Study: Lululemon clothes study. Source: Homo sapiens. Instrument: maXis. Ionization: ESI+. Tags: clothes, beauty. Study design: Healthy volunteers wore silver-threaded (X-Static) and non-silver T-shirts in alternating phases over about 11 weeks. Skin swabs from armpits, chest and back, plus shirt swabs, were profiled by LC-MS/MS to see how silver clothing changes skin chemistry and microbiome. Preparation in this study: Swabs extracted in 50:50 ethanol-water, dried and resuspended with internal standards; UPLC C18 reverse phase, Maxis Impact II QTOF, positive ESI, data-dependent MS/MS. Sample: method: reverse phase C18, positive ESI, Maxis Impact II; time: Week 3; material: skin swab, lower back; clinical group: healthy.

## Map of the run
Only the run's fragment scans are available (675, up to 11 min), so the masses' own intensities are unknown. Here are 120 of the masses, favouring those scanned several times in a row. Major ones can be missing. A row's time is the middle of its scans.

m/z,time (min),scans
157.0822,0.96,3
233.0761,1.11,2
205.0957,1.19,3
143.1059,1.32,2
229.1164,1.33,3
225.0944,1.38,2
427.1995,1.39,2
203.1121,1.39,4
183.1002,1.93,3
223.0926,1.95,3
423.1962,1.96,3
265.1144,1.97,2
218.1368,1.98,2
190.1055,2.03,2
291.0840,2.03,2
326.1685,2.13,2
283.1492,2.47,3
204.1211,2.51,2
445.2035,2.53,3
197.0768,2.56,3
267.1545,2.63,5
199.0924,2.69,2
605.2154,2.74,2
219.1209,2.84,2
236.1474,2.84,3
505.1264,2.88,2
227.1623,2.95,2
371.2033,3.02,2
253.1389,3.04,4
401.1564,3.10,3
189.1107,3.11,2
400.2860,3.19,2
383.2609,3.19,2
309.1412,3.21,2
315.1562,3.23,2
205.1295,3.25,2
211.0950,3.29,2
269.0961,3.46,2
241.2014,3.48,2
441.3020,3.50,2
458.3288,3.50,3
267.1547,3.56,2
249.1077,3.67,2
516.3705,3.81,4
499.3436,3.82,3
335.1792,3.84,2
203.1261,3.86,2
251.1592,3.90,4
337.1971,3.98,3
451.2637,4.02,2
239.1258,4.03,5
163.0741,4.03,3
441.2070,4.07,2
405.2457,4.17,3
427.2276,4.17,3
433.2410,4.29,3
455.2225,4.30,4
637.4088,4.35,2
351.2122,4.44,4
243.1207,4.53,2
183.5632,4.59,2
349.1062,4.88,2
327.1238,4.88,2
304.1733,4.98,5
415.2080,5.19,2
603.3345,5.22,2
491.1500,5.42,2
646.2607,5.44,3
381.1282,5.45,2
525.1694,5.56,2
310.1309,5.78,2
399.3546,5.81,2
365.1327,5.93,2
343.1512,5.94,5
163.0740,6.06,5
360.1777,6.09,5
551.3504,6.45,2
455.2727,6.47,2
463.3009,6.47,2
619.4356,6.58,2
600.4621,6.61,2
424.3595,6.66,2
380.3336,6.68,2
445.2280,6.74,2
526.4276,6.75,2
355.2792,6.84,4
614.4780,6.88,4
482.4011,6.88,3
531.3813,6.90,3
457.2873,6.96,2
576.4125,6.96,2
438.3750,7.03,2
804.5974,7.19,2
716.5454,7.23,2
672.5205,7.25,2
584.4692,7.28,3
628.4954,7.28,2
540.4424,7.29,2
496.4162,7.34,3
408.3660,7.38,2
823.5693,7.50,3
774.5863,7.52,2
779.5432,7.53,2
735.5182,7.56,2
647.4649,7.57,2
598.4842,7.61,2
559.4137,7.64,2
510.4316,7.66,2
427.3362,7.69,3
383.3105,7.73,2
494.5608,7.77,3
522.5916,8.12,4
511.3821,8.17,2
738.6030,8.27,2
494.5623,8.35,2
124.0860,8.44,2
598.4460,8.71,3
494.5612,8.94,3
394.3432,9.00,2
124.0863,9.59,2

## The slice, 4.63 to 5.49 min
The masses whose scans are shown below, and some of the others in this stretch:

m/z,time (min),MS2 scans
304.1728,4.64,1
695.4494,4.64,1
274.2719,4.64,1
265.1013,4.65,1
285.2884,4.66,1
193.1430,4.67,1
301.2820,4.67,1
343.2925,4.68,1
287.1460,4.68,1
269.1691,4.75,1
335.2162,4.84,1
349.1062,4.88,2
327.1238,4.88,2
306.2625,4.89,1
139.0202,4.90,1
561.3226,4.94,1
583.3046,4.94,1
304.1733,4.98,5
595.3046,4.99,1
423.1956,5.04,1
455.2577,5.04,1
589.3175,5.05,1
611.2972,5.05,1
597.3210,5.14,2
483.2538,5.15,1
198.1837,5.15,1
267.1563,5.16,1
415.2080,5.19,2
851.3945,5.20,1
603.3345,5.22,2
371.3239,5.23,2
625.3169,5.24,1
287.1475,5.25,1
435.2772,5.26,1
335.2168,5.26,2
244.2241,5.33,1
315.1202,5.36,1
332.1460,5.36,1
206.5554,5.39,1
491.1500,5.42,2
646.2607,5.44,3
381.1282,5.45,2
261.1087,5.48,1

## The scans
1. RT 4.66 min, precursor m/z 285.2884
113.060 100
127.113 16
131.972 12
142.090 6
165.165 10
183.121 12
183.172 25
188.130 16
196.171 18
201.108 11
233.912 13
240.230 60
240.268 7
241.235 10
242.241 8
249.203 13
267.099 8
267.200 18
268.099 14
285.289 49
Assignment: Tentative composition C17H37N2O+. This scan alone may not settle the call. Much of the strong signal is not assigned to this ion.

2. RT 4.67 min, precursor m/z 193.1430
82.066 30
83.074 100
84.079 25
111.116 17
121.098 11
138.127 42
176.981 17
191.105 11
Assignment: By mass alone: 82.066 C5H8N+. No formula scored well. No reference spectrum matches.

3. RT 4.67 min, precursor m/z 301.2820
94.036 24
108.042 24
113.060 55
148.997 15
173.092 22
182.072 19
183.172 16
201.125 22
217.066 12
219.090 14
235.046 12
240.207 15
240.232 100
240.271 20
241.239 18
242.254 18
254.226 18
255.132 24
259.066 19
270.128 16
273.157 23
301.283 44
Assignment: Ion formula C17H37N2O2+; adduct and structure open. This scan alone may not settle the call.

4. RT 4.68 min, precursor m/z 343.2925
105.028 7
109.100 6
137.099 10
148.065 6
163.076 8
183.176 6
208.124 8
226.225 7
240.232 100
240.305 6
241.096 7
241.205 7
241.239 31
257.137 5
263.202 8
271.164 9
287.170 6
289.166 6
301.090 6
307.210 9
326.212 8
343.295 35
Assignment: Tentative composition C19H39N2O3+.
Peak formulas, by exact mass:
105.028: C2H5N2O3+
109.100: C8H13+
163.076: C10H11O2+
183.176: C12H23O+
240.232: C15H30NO+
343.295: precursor

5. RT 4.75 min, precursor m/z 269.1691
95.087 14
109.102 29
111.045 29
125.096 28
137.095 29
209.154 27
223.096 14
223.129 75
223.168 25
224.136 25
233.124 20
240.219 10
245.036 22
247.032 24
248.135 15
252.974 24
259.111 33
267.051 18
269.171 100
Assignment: Mass differences fit C2H6O to 223.129. By mass alone: 109.102 C8H13+, 95.087 C7H11+. No formula scored well. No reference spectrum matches.

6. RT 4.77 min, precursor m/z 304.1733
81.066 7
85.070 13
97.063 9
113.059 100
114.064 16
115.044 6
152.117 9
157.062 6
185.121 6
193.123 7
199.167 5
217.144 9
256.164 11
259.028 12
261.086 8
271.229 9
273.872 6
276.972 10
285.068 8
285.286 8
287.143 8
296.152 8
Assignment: Ion C14H26NO6+, likely [M+NH4]+ of C14H22O6; structure open. This scan alone may not settle the call.
Candidates for C14H22O6 [M+NH4]+, with the chance of each:
40% C=C(C)C(=O)OCCOCCOCCOC(=O)C(=C)C
3% CC=CC(=O)OCCOCCOCCOC(=O)C=CC
57% other
Peak formulas, by exact mass:
113.059: C6H9O2+
193.123: C12H17O2+
217.144: C11H21O4+ (loss of C3H5NO2)

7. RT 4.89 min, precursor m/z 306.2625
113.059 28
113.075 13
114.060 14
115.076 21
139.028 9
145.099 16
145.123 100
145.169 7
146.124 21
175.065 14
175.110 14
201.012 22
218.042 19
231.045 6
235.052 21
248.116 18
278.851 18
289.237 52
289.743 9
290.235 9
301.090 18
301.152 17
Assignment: Mass differences fit NH3 to 289.237. By mass alone: 145.169 C8H21N2+. Ranked ion formulas (unconfirmed): C16H36NO4+, score 0.50. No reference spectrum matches.

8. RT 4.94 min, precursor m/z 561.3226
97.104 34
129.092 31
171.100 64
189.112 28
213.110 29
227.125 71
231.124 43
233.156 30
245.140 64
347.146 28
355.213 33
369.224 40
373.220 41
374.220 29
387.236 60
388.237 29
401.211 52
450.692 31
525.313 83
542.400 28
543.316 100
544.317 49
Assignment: Tentative composition C28H49O11+.
Peak formulas, by exact mass:
129.092: C7H13O2+
171.100: C9H15O3+
189.112: C9H17O4+
213.110: C11H17O4+
227.125: C12H19O4+
231.124: C11H19O5+
233.156: C15H21O2+
245.140: C12H21O5+
355.213: C19H31O6+
369.224: C20H33O6+
373.220: C19H33O7+
387.236: C20H35O7+
543.316: C28H47O10+ (loss of H2O)

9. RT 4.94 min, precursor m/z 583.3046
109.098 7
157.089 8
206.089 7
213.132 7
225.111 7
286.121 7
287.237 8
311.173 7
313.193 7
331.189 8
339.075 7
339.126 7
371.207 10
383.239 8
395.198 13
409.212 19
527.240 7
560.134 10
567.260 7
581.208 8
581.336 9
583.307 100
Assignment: Tentative composition C28H48NaO11+. This ion alone may not settle the call.
Peak formulas, by exact mass:
311.173: C13H27O8+
331.189: C18H28NaO4+
527.240: C24H40NaO11+ (loss of C4H8)
583.307: precursor

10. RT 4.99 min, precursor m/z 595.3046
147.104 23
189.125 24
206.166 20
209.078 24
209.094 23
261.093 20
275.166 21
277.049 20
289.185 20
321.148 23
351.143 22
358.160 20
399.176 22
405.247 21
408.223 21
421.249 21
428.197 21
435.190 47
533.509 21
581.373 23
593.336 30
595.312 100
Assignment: Tentative composition C29H48NaO11+. This ion alone may not settle the call.
Peak formulas, by exact mass:
209.078: C9H14NaO4+
275.166: C17H23O3+
435.190: C19H31O11+
595.312: precursor

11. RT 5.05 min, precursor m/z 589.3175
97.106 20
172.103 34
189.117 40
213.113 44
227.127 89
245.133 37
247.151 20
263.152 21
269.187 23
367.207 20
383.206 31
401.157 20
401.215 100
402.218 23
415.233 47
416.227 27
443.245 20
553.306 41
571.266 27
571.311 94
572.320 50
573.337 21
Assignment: Tentative composition C29H49O12+.
Peak formulas, by exact mass:
213.113: C11H17O4+
227.127: C12H19O4+
245.133: C19H17+
247.151: C12H23O5+
263.152: C12H23O6+
383.206: C20H31O7+
401.215: C20H33O8+
415.233: C21H35O8+
553.306: C29H45O10+ (loss of 2 H2O)
571.311: C29H47O11+ (loss of H2O)

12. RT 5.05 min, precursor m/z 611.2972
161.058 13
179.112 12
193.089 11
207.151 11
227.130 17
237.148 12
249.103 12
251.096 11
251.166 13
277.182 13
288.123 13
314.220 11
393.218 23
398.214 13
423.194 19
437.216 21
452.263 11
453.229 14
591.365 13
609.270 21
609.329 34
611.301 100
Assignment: Tentative composition C29H48NaO12+. This ion alone may not settle the call.

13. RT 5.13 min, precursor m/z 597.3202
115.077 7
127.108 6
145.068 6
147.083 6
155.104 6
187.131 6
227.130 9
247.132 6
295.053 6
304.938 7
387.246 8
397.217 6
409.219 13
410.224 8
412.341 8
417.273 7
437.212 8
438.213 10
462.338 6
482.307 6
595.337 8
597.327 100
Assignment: Tentative composition C29H50NaO11+.
Peak formulas, by exact mass:
115.077: C6H11O2+
155.104: C7H16NaO2+
187.131: C10H19O3+
227.130: C12H19O4+
387.246: C22H36NaO4+
397.217: C19H34NaO7+
437.212: C21H34NaO8+
597.327: precursor

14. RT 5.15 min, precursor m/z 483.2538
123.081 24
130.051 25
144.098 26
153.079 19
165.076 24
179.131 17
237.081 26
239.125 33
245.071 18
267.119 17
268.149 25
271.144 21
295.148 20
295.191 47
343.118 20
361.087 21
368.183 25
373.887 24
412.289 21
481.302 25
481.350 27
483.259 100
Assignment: Ion formula C23H40NaO9+; adduct and structure open. This ion alone may not settle the call. Much of the strong signal is not assigned to this ion.

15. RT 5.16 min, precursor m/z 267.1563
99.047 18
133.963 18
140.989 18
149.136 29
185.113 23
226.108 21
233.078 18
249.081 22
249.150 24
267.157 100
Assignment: Tentative composition C15H23O4+. This scan alone may not settle the call. Much of the strong signal is not assigned to this ion.

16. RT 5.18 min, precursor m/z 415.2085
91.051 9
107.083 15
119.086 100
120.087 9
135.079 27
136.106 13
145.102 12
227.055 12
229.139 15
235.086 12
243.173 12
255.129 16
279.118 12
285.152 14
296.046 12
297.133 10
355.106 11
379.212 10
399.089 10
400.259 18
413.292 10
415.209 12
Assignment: Ion C24H31O6+, likely [M+H]+ of C24H30O6; structure open. This scan alone may not settle the call.
Peak formulas, by exact mass:
119.086: C9H11+
135.079: C9H11O+
145.102: C11H13+
227.055: C10H11O6+
243.173: C17H23O+
297.133: C15H21O6+
415.209: precursor

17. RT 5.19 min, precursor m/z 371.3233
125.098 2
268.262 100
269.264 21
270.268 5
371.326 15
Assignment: Tentative composition C21H43N2O3+.
Peak formulas, by exact mass:
268.262: C17H34NO+
371.326: precursor

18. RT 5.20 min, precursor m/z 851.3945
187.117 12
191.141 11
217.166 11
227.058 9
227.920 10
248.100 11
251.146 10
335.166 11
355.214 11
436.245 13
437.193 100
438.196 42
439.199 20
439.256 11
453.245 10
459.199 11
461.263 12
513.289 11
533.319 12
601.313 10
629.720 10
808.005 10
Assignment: Comes out with scan 16, and together they fit one molecule, C24H30O6, as [M+H]+ there and [2M+Na]+ here. The ion is then C48H60NaO12+.
Peak formulas, by exact mass:
191.141: C11H20NaO+
227.058: C10H11O6+
251.146: C18H19O+
355.214: C19H31O6+
439.256: C20H39O10+

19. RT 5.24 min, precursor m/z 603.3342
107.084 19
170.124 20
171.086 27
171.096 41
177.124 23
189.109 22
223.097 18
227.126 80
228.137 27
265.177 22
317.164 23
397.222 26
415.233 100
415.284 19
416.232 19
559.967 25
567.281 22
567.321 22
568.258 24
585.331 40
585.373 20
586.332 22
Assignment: Ion formula C30H51O12+; adduct and structure open. This scan alone may not settle the call. Much of the strong signal is not assigned to this ion.

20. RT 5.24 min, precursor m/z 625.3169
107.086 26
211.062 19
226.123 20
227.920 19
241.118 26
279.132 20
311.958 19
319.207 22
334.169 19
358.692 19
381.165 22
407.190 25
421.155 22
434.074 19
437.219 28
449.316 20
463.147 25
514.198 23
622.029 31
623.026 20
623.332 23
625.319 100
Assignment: Ion formula C30H50NaO12+; adduct and structure open. This ion alone may not settle the call. Much of the strong signal is not assigned to this ion.

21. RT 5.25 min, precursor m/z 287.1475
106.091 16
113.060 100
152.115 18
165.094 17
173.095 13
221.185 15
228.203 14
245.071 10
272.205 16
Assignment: [M+H]+ of C14H22O6; best candidate, uncertain: C=C(C)C(=O)OCCOCCOCCOC(=O)C(=C)C. This scan alone may not settle the call.
Candidates for C14H22O6 [M+H]+, with the chance of each:
66% C=C(C)C(=O)OCCOCCOCCOC(=O)C(=C)C
34% other
Peak formulas, by exact mass:
113.060: C6H9O2+
173.095: C12H13O+

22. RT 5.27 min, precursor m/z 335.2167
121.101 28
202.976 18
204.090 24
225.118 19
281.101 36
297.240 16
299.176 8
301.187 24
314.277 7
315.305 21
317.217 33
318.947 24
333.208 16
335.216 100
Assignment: Tentative composition C18H32NaO4+. This ion alone may not settle the call.

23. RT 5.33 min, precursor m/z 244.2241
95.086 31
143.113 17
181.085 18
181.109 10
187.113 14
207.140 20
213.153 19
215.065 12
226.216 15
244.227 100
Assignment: Ion formula C14H30NO2+; adduct and structure open. This scan alone may not settle the call.

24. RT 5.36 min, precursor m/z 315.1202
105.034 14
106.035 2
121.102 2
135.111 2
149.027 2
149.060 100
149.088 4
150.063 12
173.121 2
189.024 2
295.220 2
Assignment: Likely Diethylene glycol dibenzoate, O=C(OCCOCCOC(=O)c1ccccc1)c1ccccc1 (C18H18O5, [M+H]+). This scan alone may not settle the call.
Candidates for C18H18O5 [M+H]+, with the chance of each:
82% Diethylene glycol dibenzoate, O=C(OCCOCCOC(=O)c1ccccc1)c1ccccc1
18% other
Peak formulas, by exact mass:
105.034: C7H5O+ benzoyl
149.060: C9H9O2+

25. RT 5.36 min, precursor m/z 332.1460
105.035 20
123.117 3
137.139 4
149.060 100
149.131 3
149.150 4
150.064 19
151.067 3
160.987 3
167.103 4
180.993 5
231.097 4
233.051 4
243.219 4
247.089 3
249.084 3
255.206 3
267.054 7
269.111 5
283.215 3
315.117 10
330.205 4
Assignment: Comes out with scan 24, and the two masses fit one molecule, C18H18O5, as [M+H]+ there and [M+NH4]+ here. Likely Diethylene glycol dibenzoate, O=C(OCCOCCOC(=O)c1ccccc1)c1ccccc1 (C18H18O5, [M+NH4]+). This scan alone may not settle the call.
Candidates for C18H18O5 [M+NH4]+, with the chance of each:
83% Diethylene glycol dibenzoate, O=C(OCCOCCOC(=O)c1ccccc1)c1ccccc1
17% other
Peak formulas, by exact mass:
105.035: C7H5O+ benzoyl
149.060: C9H9O2+

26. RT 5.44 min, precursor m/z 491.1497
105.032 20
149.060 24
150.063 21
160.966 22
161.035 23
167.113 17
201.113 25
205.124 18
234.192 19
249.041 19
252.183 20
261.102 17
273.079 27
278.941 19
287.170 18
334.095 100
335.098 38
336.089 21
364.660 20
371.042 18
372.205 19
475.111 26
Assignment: No formula scored well. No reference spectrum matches.

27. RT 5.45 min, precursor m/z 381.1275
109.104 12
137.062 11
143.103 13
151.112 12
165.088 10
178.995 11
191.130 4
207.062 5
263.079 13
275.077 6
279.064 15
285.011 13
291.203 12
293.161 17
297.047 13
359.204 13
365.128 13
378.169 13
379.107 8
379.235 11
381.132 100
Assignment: Tentative composition C20H22NaO6+. This ion alone may not settle the call.

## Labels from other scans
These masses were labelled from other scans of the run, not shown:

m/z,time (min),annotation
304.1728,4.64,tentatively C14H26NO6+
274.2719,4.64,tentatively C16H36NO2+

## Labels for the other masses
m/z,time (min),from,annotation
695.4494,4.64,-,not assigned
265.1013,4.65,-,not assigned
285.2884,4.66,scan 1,tentatively C17H37N2O+ (the spectrum may be mixed)
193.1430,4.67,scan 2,not assigned
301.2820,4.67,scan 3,probably C17H37N2O2+
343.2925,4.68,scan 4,tentatively C19H39N2O3+
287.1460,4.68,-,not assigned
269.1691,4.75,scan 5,not assigned
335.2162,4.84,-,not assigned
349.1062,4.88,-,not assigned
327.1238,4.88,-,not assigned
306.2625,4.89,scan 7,not assigned
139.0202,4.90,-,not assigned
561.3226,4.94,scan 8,tentatively C28H49O11+
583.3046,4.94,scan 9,tentatively C28H48NaO11+
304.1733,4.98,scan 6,probably C14H22O6 [M+NH4]+
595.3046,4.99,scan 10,tentatively C29H48NaO11+
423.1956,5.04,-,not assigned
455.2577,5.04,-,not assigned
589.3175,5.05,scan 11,tentatively C29H49O12+
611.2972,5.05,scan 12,tentatively C29H48NaO12+
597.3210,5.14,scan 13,tentatively C29H50NaO11+
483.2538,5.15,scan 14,probably C23H40NaO9+ (the spectrum may be mixed)
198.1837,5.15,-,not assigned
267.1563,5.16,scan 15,tentatively C15H23O4+ (the spectrum may be mixed)
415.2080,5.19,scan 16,probably C24H30O6 [M+H]+
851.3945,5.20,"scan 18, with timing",probably [2M+Na]+ of the molecule that gives 415.2080 (C24H30O6)
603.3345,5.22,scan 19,probably C30H51O12+ (the spectrum may be mixed)
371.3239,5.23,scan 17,tentatively C21H43N2O3+
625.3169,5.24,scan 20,probably C30H50NaO12+ (the spectrum may be mixed)
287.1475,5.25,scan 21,"tentatively C=C(C)C(=O)OCCOCCOCCOC(=O)C(=C)C, C14H22O6 [M+H]+, usually a lab contaminant"
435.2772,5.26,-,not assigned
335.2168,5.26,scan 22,tentatively C18H32NaO4+
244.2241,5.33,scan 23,probably C14H30NO2+
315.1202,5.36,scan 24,"likely Diethylene glycol dibenzoate, C18H18O5 [M+H]+, usually a lab contaminant"
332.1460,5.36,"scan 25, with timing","probably [M+NH4]+ of the molecule that gives 315.1202 (likely Diethylene glycol dibenzoate), usually a lab contaminant"
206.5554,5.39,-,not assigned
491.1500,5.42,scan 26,not assigned
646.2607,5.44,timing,"probably [2M+NH4]+ of the molecule that gives 315.1202 (likely Diethylene glycol dibenzoate), usually a lab contaminant"
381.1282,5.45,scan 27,tentatively C20H22NaO6+
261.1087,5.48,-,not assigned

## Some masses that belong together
- At 5.19 min, 2 masses probably come from one molecule, C24H30O6: 415.2080 [M+H]+ and 851.3945 [2M+Na]+.
- At 5.36 min, 3 masses probably come from one molecule, likely Diethylene glycol dibenzoate (C18H18O5), usually a lab contaminant: 315.1202 [M+H]+, 332.1460 [M+NH4]+ and 646.2607 [2M+NH4]+.